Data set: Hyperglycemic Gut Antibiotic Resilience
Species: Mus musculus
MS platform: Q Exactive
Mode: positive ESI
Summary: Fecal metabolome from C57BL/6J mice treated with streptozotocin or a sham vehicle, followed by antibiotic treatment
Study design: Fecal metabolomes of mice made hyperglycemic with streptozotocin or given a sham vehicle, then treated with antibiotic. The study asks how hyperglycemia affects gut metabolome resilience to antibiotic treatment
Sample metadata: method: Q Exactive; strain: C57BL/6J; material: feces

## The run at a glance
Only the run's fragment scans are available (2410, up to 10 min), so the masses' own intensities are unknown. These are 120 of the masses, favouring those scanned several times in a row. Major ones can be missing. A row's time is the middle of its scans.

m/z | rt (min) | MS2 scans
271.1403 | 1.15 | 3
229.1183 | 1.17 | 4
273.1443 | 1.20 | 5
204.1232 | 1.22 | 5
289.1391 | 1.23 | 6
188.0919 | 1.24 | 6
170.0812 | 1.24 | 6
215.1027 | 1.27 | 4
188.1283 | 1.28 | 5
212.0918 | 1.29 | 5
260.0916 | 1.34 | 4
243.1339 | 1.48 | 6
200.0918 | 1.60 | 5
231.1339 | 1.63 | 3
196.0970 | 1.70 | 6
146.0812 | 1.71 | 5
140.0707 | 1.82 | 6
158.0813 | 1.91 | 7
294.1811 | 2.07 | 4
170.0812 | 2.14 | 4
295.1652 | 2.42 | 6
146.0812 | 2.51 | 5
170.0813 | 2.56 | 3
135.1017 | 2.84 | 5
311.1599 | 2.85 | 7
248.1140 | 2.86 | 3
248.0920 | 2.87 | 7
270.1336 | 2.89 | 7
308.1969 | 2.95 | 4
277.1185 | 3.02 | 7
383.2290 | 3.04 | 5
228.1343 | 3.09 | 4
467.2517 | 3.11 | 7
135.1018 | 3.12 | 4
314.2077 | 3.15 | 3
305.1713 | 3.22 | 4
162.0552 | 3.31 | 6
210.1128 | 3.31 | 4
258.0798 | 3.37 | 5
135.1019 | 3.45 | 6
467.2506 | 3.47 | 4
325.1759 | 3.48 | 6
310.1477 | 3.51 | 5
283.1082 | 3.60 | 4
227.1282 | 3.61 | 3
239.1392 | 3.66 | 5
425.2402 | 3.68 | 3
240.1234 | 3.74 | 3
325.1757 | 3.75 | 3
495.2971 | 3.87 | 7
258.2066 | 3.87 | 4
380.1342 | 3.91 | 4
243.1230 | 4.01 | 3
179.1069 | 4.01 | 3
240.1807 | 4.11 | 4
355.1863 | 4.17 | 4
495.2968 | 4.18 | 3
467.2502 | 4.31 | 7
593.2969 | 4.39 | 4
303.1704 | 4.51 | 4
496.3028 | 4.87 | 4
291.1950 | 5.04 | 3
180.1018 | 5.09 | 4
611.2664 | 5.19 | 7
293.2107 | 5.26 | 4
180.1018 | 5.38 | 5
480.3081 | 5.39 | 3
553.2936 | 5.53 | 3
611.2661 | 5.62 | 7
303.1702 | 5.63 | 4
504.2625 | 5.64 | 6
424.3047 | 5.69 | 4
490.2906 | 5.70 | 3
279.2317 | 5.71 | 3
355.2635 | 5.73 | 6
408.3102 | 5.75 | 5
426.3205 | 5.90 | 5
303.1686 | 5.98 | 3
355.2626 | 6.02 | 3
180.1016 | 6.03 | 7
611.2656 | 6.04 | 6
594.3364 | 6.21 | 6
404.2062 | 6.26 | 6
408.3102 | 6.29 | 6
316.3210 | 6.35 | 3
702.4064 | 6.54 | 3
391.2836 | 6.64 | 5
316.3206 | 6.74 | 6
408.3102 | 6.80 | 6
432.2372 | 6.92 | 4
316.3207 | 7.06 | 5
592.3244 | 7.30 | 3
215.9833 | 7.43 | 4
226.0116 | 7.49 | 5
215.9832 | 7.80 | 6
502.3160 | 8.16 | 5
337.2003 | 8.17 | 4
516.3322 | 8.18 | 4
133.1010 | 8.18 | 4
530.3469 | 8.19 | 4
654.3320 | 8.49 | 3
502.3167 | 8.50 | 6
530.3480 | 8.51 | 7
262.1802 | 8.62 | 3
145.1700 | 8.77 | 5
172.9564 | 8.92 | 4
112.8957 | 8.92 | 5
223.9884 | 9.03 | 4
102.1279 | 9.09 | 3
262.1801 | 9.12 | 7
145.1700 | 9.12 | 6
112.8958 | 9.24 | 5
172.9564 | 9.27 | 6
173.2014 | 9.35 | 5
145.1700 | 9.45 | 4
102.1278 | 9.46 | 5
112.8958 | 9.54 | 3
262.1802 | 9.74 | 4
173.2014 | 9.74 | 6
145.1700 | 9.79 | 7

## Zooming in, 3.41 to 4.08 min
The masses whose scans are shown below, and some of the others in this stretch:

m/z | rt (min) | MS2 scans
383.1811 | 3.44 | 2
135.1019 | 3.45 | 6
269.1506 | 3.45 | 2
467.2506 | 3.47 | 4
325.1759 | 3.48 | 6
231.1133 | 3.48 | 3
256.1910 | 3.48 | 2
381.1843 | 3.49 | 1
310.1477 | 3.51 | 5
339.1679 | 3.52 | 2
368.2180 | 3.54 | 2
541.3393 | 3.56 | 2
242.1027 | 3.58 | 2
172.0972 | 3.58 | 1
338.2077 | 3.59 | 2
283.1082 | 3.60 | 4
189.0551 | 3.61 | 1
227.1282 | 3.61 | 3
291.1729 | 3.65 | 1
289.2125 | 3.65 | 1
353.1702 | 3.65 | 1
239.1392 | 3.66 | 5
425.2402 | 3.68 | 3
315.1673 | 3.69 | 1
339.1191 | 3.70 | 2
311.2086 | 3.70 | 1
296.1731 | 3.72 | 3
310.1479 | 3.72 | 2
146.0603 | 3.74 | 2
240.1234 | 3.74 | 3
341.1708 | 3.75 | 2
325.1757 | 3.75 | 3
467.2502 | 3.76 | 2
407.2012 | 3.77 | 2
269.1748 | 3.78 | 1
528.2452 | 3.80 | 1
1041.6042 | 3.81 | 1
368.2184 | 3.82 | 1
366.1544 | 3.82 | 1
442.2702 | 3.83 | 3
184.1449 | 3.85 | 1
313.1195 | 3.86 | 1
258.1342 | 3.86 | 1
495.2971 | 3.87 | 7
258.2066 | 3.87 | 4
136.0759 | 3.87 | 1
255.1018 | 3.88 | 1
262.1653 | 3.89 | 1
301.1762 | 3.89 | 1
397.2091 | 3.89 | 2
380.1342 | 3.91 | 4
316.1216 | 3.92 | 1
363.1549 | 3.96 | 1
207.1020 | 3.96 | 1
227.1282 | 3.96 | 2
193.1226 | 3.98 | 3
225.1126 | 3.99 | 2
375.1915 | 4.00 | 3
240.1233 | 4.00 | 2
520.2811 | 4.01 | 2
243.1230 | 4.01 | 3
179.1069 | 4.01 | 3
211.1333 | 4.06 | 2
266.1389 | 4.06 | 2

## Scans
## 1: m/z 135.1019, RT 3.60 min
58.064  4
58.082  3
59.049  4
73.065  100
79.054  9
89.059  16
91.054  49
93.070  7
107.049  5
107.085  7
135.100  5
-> [M+H]+ of C6H14O3, probably 2-(2-Ethoxyethoxy)ethanol, CCOCCOCCO. Confidence 0.77. Likely class: Organooxygen compounds.
Peak formulas, by exact mass:
  89.059: C4H9O2+ (C2H6O lost)
  73.065: C4H9O+ (piece *CCOCC)
  59.049: C3H7O+ (C3H8O2 lost)
Structure candidates for C6H14O3 [M+H]+, most likely first:
  77% 2-(2-Ethoxyethoxy)ethanol, CCOCCOCCO
  23% none of these

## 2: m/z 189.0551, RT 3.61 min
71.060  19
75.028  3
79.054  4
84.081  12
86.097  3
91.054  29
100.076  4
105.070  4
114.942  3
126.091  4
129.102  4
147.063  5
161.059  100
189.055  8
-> Neutral losses: CO to 161.059. Low-mass fragments fit 91.054 C7H7+, 84.081 C5H10N+, 71.060 C3H7N2+. Commonly read as 91.054 (benzyl or tropylium), though other structures fit. Formula: undetermined. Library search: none.

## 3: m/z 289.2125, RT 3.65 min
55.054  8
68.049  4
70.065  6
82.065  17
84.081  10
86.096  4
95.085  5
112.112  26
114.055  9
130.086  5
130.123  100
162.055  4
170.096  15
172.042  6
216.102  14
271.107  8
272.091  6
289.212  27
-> C14H29N2O4+; most likely C14H28N2O4 as [M+H]+. No structure assigned. Confidence 0.77. Likely class: Carboxylic acids and derivatives.
Peak formulas, by exact mass:
  289.212: precursor
  130.123: C7H16NO+
  130.086: C6H12NO2+
  114.055: C5H8NO2+
  112.112: C7H14N+
  95.085: C7H11+
  84.081: C5H10N+
  82.065: C5H8N+
  70.065: C4H8N+
  68.049: C4H6N+
  55.054: C4H7+

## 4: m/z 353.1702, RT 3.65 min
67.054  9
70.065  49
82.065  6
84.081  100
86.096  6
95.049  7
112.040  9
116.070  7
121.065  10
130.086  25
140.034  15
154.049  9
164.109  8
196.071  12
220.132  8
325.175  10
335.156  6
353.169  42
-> Ion formula probably C17H25N2O6+. Confidence 0.82.
Peak formulas, by exact mass:
  353.169: precursor
  325.175: C16H25N2O5+ (CO lost)
  220.132: C13H18NO2+
  154.049: C7H8NO3+
  140.034: C6H6NO3+
  130.086: C6H12NO2+
  121.065: C8H9O+
  116.070: C5H10NO2+
  112.040: C5H6NO2+
  95.049: C6H7O+
  86.096: C5H12N+
  84.081: C5H10N+
  82.065: C5H8N+
  70.065: C4H8N+
  67.054: C5H7+

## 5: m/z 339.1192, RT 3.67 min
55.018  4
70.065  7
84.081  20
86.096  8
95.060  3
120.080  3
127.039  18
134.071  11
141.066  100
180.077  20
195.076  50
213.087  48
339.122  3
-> Low-mass fragments fit 141.066 C6H9N2O2+, 134.071 C7H8N3+, 127.039 C6H7O3+, 86.096 C5H12N+, 84.081 C5H10N+, 70.065 C4H8N+. Commonly read as 84.081 (lysine or pipecolate immonium), though other structures fit. Formula: undetermined. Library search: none.

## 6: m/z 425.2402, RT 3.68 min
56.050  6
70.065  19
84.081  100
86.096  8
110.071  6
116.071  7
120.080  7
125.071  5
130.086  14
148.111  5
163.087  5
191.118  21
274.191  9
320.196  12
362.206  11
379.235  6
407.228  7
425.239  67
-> Ion formula probably C20H33N4O6+. Confidence 0.51.
Peak formulas, by exact mass:
  425.239: precursor
  407.228: C20H31N4O5+ (H2O lost)
  362.206: C19H28N3O4+ (CH5NO2 lost)
  320.196: C17H26N3O3+
  274.191: C16H24N3O+
  191.118: C11H15N2O+
  163.087: C9H11N2O+
  148.111: C10H14N+
  130.086: C6H12NO2+
  125.071: C6H9N2O+
  120.080: C8H10N+
  116.071: C5H10NO2+
  110.071: C5H8N3+
  86.096: C5H12N+
  84.081: C5H10N+
  70.065: C4H8N+
  56.050: C3H6N+

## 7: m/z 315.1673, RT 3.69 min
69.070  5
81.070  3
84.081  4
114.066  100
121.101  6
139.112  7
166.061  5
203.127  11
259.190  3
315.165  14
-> Low-mass fragments fit 139.112 C9H15O+, 121.101 C9H13+, 114.066 C4H8N3O+, 69.070 C5H9+. Candidate ion formulas, none certain: C13H23N4O5+, score 0.38. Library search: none.

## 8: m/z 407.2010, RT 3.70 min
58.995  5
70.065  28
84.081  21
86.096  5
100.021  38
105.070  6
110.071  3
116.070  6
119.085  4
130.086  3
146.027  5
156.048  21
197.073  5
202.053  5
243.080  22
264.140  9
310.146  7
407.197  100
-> Low-mass fragments fit 119.085 C9H11+, 116.070 C5H10NO2+, 110.071 C5H8N3+, 105.070 C8H9+, 86.096 C5H12N+, 84.081 C5H10N+, 70.065 C4H8N+. Commonly read as 84.081 (lysine or pipecolate immonium), 70.065 (proline immonium), though other structures fit. Formula: undetermined. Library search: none.

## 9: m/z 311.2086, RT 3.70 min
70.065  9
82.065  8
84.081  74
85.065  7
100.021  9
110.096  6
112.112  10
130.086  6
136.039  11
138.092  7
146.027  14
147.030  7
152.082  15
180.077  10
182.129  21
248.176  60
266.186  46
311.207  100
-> Low-mass fragments fit 152.082 C7H10N3O+, 138.092 C8H12NO+, 130.086 C6H12NO2+, 112.112 C7H14N+, 110.096 C7H12N+, 85.065 C5H9O+, 84.081 C5H10N+, 82.065 C5H8N+, 70.065 C4H8N+. Commonly read as 84.081 (lysine or pipecolate immonium), though other structures fit. Formula: undetermined. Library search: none.

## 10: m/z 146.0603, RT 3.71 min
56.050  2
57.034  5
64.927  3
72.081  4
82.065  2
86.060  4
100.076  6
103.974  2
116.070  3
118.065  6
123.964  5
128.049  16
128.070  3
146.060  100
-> Ion formula C9H8NO+; adduct and structure open.

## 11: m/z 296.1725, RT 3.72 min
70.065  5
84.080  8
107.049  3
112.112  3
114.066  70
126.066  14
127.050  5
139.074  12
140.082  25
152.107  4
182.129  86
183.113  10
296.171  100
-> Low-mass fragments fit 152.107 C9H14NO+, 140.082 C6H10N3O+, 127.050 C5H7N2O2+, 126.066 C5H8N3O+, 114.066 C4H8N3O+, 84.080 C5H10N+, 70.065 C4H8N+. Formula: undetermined. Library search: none.

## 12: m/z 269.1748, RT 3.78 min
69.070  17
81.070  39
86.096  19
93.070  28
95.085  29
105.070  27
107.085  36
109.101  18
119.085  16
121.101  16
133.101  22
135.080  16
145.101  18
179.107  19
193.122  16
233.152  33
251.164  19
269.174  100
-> Neutral losses: H2O to 251.164. Low-mass fragments fit 133.101 C10H13+, 121.101 C9H13+, 119.085 C9H11+, 109.101 C8H13+, 107.085 C8H11+, 105.070 C8H9+, 95.085 C7H11+, 93.070 C7H9+, 86.096 C5H12N+, 81.070 C6H9+, 69.070 C5H9+. Commonly read as 86.096 (leucine or isoleucine immonium), though other structures fit. Formula: undetermined. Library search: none.

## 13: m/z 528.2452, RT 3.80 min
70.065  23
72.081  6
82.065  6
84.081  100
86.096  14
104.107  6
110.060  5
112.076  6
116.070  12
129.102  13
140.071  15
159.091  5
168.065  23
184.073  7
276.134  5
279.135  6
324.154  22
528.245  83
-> Low-mass fragments fit 168.065 C8H10NO3+, 140.071 C7H10NO2+, 129.102 C6H13N2O+, 116.070 C5H10NO2+, 112.076 C6H10NO+, 104.107 C5H14NO+, 86.096 C5H12N+, 84.081 C5H10N+, 82.065 C5H8N+, 72.081 C4H10N+, 70.065 C4H8N+. Commonly read as 84.081 (lysine or pipecolate immonium), 70.065 (proline immonium), though other structures fit. Candidate ion formulas, none certain: C26H34N5O7+, score 0.19. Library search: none.

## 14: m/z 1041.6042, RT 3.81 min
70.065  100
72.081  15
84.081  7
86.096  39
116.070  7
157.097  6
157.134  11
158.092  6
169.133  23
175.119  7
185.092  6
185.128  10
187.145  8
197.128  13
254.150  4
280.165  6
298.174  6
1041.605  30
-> Ion formula probably C45H81N14O14+. Confidence 0.78.
Peak formulas, by exact mass:
  1041.605: precursor
  280.165: C14H22N3O3+
  254.150: C12H20N3O3+
  197.128: C10H17N2O2+
  187.145: C9H19N2O2+
  185.128: C9H17N2O2+
  185.092: C8H13N2O3+
  175.119: C6H15N4O2+
  169.133: C9H17N2O+
  158.092: C6H12N3O2+
  157.134: C8H17N2O+
  157.097: C7H13N2O2+
  116.070: C5H10NO2+
  86.096: C5H12N+
  84.081: C5H10N+
  72.081: C4H10N+
  70.065: C4H8N+

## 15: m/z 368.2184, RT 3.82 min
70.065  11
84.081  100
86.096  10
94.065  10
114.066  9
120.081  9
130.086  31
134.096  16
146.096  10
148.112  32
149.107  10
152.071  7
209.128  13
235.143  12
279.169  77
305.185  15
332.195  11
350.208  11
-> Ion formula probably C18H30N3O5+. Another ion of the same compound would help confirm this. Confidence 0.55.
Peak formulas, by exact mass:
  350.208: C18H28N3O4+ (H2O lost)
  332.195: C18H26N3O3+ (2 H2O lost)
  305.185: C17H25N2O3+ (CH5NO2 lost)
  279.169: C15H23N2O3+ (C3H7NO2 lost)
  235.143: C13H19N2O2+
  209.128: C11H17N2O2+
  152.071: C8H10NO2+
  149.107: C9H13N2+
  148.112: C10H14N+
  146.096: C10H12N+
  134.096: C9H12N+
  130.086: C6H12NO2+
  120.081: C8H10N+
  114.066: C4H8N3O+
  94.065: C6H8N+
  86.096: C5H12N+
  84.081: C5H10N+
  70.065: C4H8N+

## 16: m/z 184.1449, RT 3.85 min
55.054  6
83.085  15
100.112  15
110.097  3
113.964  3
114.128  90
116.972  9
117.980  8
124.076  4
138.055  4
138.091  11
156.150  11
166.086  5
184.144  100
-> C9H18N3O+; most likely C9H17N3O as [M+H]+. No structure assigned. Confidence 0.88. Likely class: Carboxylic acids and derivatives.
Peak formulas, by exact mass:
  184.144: precursor
  156.150: C8H18N3+ (CO lost)
  138.091: C8H12NO+ (CH6N2 lost)
  124.076: C7H10NO+ (C2H8N2 lost)
  114.128: C7H16N+ (C2H2N2O lost)
  100.112: C6H14N+ (C3H4N2O lost)
  83.085: C6H11+
  55.054: C4H7+
Structure candidates for C9H17N3O [M+H]+, most likely first:
  16% CCCCCC1C(=O)N=C(N)N1C (in silico)
  84% none of these

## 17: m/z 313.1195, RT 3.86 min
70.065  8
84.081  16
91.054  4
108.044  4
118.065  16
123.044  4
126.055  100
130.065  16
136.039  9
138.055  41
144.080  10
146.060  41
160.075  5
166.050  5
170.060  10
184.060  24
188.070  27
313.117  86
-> [M+H]+ of C17H16N2O4; best candidate, uncertain: Calipyridone C, Cc1cc(O)cc(=O)n1C(Cc1c[nH]c2ccccc12)C(=O)O. Confidence 0.52.
Peak formulas, by exact mass:
  313.117: precursor
  188.070: C11H10NO2+
  184.060: C8H10NO4+
  170.060: C11H8NO+
  166.050: C8H8NO3+
  160.075: C10H10NO+
  146.060: C9H8NO+
  144.080: C10H10N+
  138.055: C7H8NO2+
  136.039: C7H6NO2+
  130.065: C9H8N+
  126.055: C6H8NO2+
  123.044: C7H7O2+
  118.065: C8H8N+
  84.081: C5H10N+
  70.065: C4H8N+
Structure candidates for C17H16N2O4 [M+H]+, most likely first:
  52% Calipyridone C, Cc1cc(O)cc(=O)n1C(Cc1c[nH]c2ccccc12)C(=O)O
  48% none of these

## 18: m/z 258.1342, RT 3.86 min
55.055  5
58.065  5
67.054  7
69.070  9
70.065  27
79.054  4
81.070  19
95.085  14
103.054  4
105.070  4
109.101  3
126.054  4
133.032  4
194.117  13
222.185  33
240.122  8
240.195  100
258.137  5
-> Neutral losses: CH2O2 + H2O to 194.117. Low-mass fragments fit 95.085 C7H11+, 81.070 C6H9+, 70.065 C4H8N+, 69.070 C5H9+, 67.054 C5H7+, 58.065 C3H8N+. Commonly read as 70.065 (proline immonium), though other structures fit. Formula: undetermined. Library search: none.

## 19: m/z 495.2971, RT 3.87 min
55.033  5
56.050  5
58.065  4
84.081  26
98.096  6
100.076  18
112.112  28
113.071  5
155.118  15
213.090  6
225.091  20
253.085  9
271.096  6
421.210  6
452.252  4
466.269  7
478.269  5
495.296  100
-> C28H39N4O4+; most likely C28H38N4O4 as [M+H]+. No structure assigned. Confidence 0.97. Likely class: Macrolactams.
Peak formulas, by exact mass:
  495.296: precursor
  478.269: C28H36N3O4+ (NH3 lost)
  466.269: C27H36N3O4+ (CH3N lost)
  452.252: C26H34N3O4+ (C2H5N lost)
  421.210: C25H29N2O4+ (C3H10N2 lost)
  271.096: C16H15O4+
  253.085: C16H13O3+
  225.091: C15H13O2+
  213.090: C14H13O2+
  155.118: C8H15N2O+
  113.071: C5H9N2O+
  112.112: C7H14N+
  100.076: C5H10NO+
  98.096: C6H12N+
  84.081: C5H10N+
  58.065: C3H8N+
  56.050: C3H6N+
Structure candidates for C28H38N4O4 [M+H]+, most likely first:
  17% O=C1CC2NCCCNCCCCN(CCCN1)C(=O)CCc1ccc(O)c(c1)Oc1ccc2cc1 (in silico)
  3% O=C1CC2NCCCNCCCCN(CCCN1)C(=O)C(Cc1ccc(O)cc1)c1cc2ccc1O (in silico)
  80% none of these

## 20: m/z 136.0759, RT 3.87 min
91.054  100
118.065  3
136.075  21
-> Ion formula C8H10NO+; adduct and structure open. Confidence 1.00. Likely class: Benzene and substituted derivatives.
Peak formulas, by exact mass:
  136.075: precursor
  91.054: C7H7+ (CH3NO lost)

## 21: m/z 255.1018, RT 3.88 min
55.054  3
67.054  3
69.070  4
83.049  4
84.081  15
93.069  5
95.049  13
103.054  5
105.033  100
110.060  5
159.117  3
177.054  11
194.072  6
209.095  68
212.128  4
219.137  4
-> Putatively Ketoprofen (C16H14O3, [M+H]+): c1ccc(C(=O)c2cccc(C(C)C(=O)O)c2)cc1. Belongs to Benzenoids > Benzene and substituted derivatives.
Peak formulas, by exact mass:
  209.095: C15H13O+ (CH2O2 lost)
  177.054: C10H9O3+ (piece *C(=O)c1cccc(C(C)C(=O)O)c1)
  105.033: C7H5O+ benzoyl
  103.054: C8H7+
  95.049: C6H7O+
  93.069: C7H9+

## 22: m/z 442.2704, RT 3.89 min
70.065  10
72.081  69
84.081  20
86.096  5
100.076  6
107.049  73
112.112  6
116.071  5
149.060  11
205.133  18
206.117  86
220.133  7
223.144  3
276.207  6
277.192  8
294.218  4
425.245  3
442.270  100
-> C25H36N3O4+; most likely C25H35N3O4 as [M+H]+. No structure assigned. Confidence 0.98. Likely class: Phenols.
Peak formulas, by exact mass:
  442.270: precursor
  294.218: C16H28N3O2+
  277.192: C16H25N2O2+
  276.207: C16H26N3O+
  220.133: C13H18NO2+
  206.117: C12H16NO2+
  205.133: C12H17N2O+
  149.060: C9H9O2+
  116.071: C5H10NO2+
  112.112: C7H14N+
  107.049: C7H7O+
  100.076: C5H10NO+
  86.096: C5H12N+
  84.081: C5H10N+
  72.081: C4H10N+
  70.065: C4H8N+
Structure candidates for C25H35N3O4 [M+H]+, most likely first:
  17% NCCCCN(CCCNC(=O)CCc1ccc(O)cc1)C(=O)CCc1ccc(O)cc1 (in silico)
  3% O=C(CCc1ccc(O)cc1)NCCCCNCCCNC(=O)CCc1ccc(O)cc1 (in silico)
  80% none of these

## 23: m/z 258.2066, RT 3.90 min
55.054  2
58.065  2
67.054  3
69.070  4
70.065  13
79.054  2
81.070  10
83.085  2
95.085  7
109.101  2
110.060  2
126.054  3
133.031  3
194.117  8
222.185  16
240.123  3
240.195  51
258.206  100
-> C14H28NO3+; most likely C14H27NO3 as [M+H]+. No structure assigned. Confidence 0.96.
Peak formulas, by exact mass:
  258.206: precursor
  240.195: C14H26NO2+ (H2O lost)
  222.185: C14H24NO+ (2 H2O lost)
  126.054: C6H8NO2+
  110.060: C6H8NO+
  109.101: C8H13+
  95.085: C7H11+
  81.070: C6H9+
  79.054: C6H7+
  70.065: C4H8N+
  69.070: C5H9+
  67.054: C5H7+
  58.065: C3H8N+
  55.054: C4H7+
Structure candidates for C14H27NO3 [M+H]+, most likely first:
  46% CC1NC(CCCCCCCC(=O)O)CCC1O
  54% none of these

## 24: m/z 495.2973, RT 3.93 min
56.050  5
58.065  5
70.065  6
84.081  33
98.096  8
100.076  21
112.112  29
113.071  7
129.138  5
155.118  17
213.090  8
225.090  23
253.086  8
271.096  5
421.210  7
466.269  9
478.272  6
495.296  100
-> C28H39N4O4+; most likely C28H38N4O4 as [M+H]+. No structure assigned. Confidence 0.97. Likely class: Macrolactams.
Peak formulas, by exact mass:
  495.296: precursor
  478.272: C28H36N3O4+ (NH3 lost)
  466.269: C27H36N3O4+ (CH3N lost)
  421.210: C25H29N2O4+ (C3H10N2 lost)
  253.086: C16H13O3+
  225.090: C15H13O2+
  213.090: C14H13O2+
  155.118: C8H15N2O+
  129.138: C7H17N2+
  113.071: C5H9N2O+
  112.112: C7H14N+
  100.076: C5H10NO+
  98.096: C6H12N+
  84.081: C5H10N+
  70.065: C4H8N+
  58.065: C3H8N+
  56.050: C3H6N+
Structure candidates for C28H38N4O4 [M+H]+, most likely first:
  17% O=C1CC2NCCCNCCCCN(CCCN1)C(=O)CCc1ccc(O)c(c1)Oc1ccc2cc1 (in silico)
  3% O=C1CC2NCCCNCCCCN(CCCN1)C(=O)C(Cc1ccc(O)cc1)c1cc2ccc1O (in silico)
  80% none of these

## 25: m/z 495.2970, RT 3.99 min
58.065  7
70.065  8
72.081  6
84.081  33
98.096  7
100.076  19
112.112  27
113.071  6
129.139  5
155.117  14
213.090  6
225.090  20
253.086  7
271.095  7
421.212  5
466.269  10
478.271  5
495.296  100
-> C28H39N4O4+; most likely C28H38N4O4 as [M+H]+. No structure assigned. Confidence 0.96. Likely class: Macrolactams.
Peak formulas, by exact mass:
  495.296: precursor
  478.271: C28H36N3O4+ (NH3 lost)
  466.269: C27H36N3O4+ (CH3N lost)
  421.212: C25H29N2O4+ (C3H10N2 lost)
  271.095: C14H13N3O3+•
  253.086: C16H13O3+
  225.090: C15H13O2+
  213.090: C14H13O2+
  155.117: C8H15N2O+
  129.139: C7H17N2+
  113.071: C5H9N2O+
  112.112: C7H14N+
  100.076: C5H10NO+
  98.096: C6H12N+
  84.081: C5H10N+
  72.081: C4H10N+
  70.065: C4H8N+
  58.065: C3H8N+
Structure candidates for C28H38N4O4 [M+H]+, most likely first:
  17% O=C1CC2NCCCNCCCCN(CCCN1)C(=O)CCc1ccc(O)c(c1)Oc1ccc2cc1 (in silico)
  3% O=C1CC2NCCCNCCCCN(CCCN1)C(=O)C(Cc1ccc(O)cc1)c1cc2ccc1O (in silico)
  80% none of these

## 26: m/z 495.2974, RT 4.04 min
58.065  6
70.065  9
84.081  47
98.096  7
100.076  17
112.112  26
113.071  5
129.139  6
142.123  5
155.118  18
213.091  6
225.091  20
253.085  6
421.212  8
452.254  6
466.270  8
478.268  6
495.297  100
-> C28H39N4O4+; most likely C28H38N4O4 as [M+H]+. No structure assigned. Confidence 0.94. Likely class: Macrolactams.
Peak formulas, by exact mass:
  495.297: precursor
  478.268: C28H36N3O4+ (NH3 lost)
  466.270: C27H36N3O4+ (CH3N lost)
  452.254: C26H34N3O4+ (C2H5N lost)
  421.212: C25H29N2O4+ (C3H10N2 lost)
  253.085: C16H13O3+
  225.091: C15H13O2+
  213.091: C14H13O2+
  155.118: C8H15N2O+
  142.123: C8H16NO+
  129.139: C7H17N2+
  113.071: C5H9N2O+
  112.112: C7H14N+
  100.076: C5H10NO+
  98.096: C6H12N+
  84.081: C5H10N+
  70.065: C4H8N+
  58.065: C3H8N+
Structure candidates for C28H38N4O4 [M+H]+, most likely first:
  17% O=C1CC2NCCCNCCCCN(CCCN1)C(=O)CCc1ccc(O)c(c1)Oc1ccc2cc1 (in silico)
  3% O=C1CC2NCCCNCCCCN(CCCN1)C(=O)C(Cc1ccc(O)cc1)c1cc2ccc1O (in silico)
  80% none of these

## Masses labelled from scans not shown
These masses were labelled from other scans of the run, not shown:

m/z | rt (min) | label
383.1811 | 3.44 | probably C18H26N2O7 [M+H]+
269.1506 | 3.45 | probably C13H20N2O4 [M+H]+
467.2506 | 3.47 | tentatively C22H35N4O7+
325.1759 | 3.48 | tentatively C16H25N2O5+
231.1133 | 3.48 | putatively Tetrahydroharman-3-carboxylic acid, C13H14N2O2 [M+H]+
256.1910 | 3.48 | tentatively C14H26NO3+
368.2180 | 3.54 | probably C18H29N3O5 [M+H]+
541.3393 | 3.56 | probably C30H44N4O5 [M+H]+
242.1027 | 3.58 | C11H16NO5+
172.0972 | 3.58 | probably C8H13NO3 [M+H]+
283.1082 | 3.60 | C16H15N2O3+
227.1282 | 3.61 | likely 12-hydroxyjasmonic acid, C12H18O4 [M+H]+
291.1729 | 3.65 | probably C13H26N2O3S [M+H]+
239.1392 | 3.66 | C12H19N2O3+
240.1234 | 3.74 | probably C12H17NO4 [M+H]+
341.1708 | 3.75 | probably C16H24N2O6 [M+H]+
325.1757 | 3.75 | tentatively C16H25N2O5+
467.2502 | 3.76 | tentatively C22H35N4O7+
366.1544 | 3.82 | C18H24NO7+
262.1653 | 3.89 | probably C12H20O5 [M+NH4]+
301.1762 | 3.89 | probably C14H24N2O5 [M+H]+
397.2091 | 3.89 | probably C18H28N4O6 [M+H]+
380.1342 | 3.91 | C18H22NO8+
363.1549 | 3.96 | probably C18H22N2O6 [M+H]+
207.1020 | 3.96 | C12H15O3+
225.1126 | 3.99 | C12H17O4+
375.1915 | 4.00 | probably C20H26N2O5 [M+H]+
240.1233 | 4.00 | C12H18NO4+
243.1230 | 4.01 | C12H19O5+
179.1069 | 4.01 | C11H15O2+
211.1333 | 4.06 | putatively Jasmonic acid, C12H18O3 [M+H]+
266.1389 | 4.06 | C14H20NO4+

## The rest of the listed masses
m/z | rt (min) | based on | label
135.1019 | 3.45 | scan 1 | likely 2-(2-Ethoxyethoxy)ethanol, C6H14O3 [M+H]+, usually a lab contaminant
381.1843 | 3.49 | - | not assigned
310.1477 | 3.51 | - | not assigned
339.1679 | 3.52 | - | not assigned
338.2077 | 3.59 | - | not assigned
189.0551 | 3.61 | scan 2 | not assigned
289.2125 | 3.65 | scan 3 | probably C14H28N2O4 [M+H]+
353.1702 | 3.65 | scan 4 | tentatively C17H25N2O6+
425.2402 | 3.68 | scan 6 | tentatively C20H33N4O6+
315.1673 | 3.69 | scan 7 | not assigned
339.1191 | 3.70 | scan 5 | not assigned
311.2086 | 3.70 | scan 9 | not assigned
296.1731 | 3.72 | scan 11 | not assigned
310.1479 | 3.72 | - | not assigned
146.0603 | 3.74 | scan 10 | probably C9H8NO+
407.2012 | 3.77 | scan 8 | not assigned
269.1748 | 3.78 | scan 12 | not assigned
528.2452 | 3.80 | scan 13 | not assigned
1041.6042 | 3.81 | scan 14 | tentatively C45H81N14O14+
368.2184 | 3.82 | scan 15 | tentatively C18H30N3O5+
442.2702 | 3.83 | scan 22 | probably C25H35N3O4 [M+H]+
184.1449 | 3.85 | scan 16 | probably C9H17N3O [M+H]+
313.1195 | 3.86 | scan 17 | tentatively Calipyridone C, C17H16N2O4 [M+H]+
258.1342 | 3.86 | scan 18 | not assigned
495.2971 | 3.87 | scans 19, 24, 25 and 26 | probably C28H38N4O4 [M+H]+
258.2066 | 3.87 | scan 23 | probably C14H27NO3 [M+H]+
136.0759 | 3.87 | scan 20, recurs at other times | C8H10NO+ (perhaps background, or a peak's tail)
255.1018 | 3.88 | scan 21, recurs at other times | putatively Ketoprofen, C16H14O3 [M+H]+ (perhaps background, or a peak's tail)
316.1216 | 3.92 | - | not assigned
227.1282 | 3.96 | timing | probably [M+H-H2O]+ of the molecule that gives 262.1653 (C12H20O5)
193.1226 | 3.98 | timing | probably [M+H-H2O]+ of the molecule that gives 211.1333 (putatively Jasmonic acid)
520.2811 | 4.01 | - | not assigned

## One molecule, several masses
- At 3.89 min, 2 masses probably come from one molecule, C12H20O5: 262.1653 [M+NH4]+ and 227.1282 [M+H-H2O]+.
- At 4.06 min, 2 masses probably come from one molecule, putatively Jasmonic acid (C12H18O3): 211.1333 [M+H]+ and 193.1226 [M+H-H2O]+.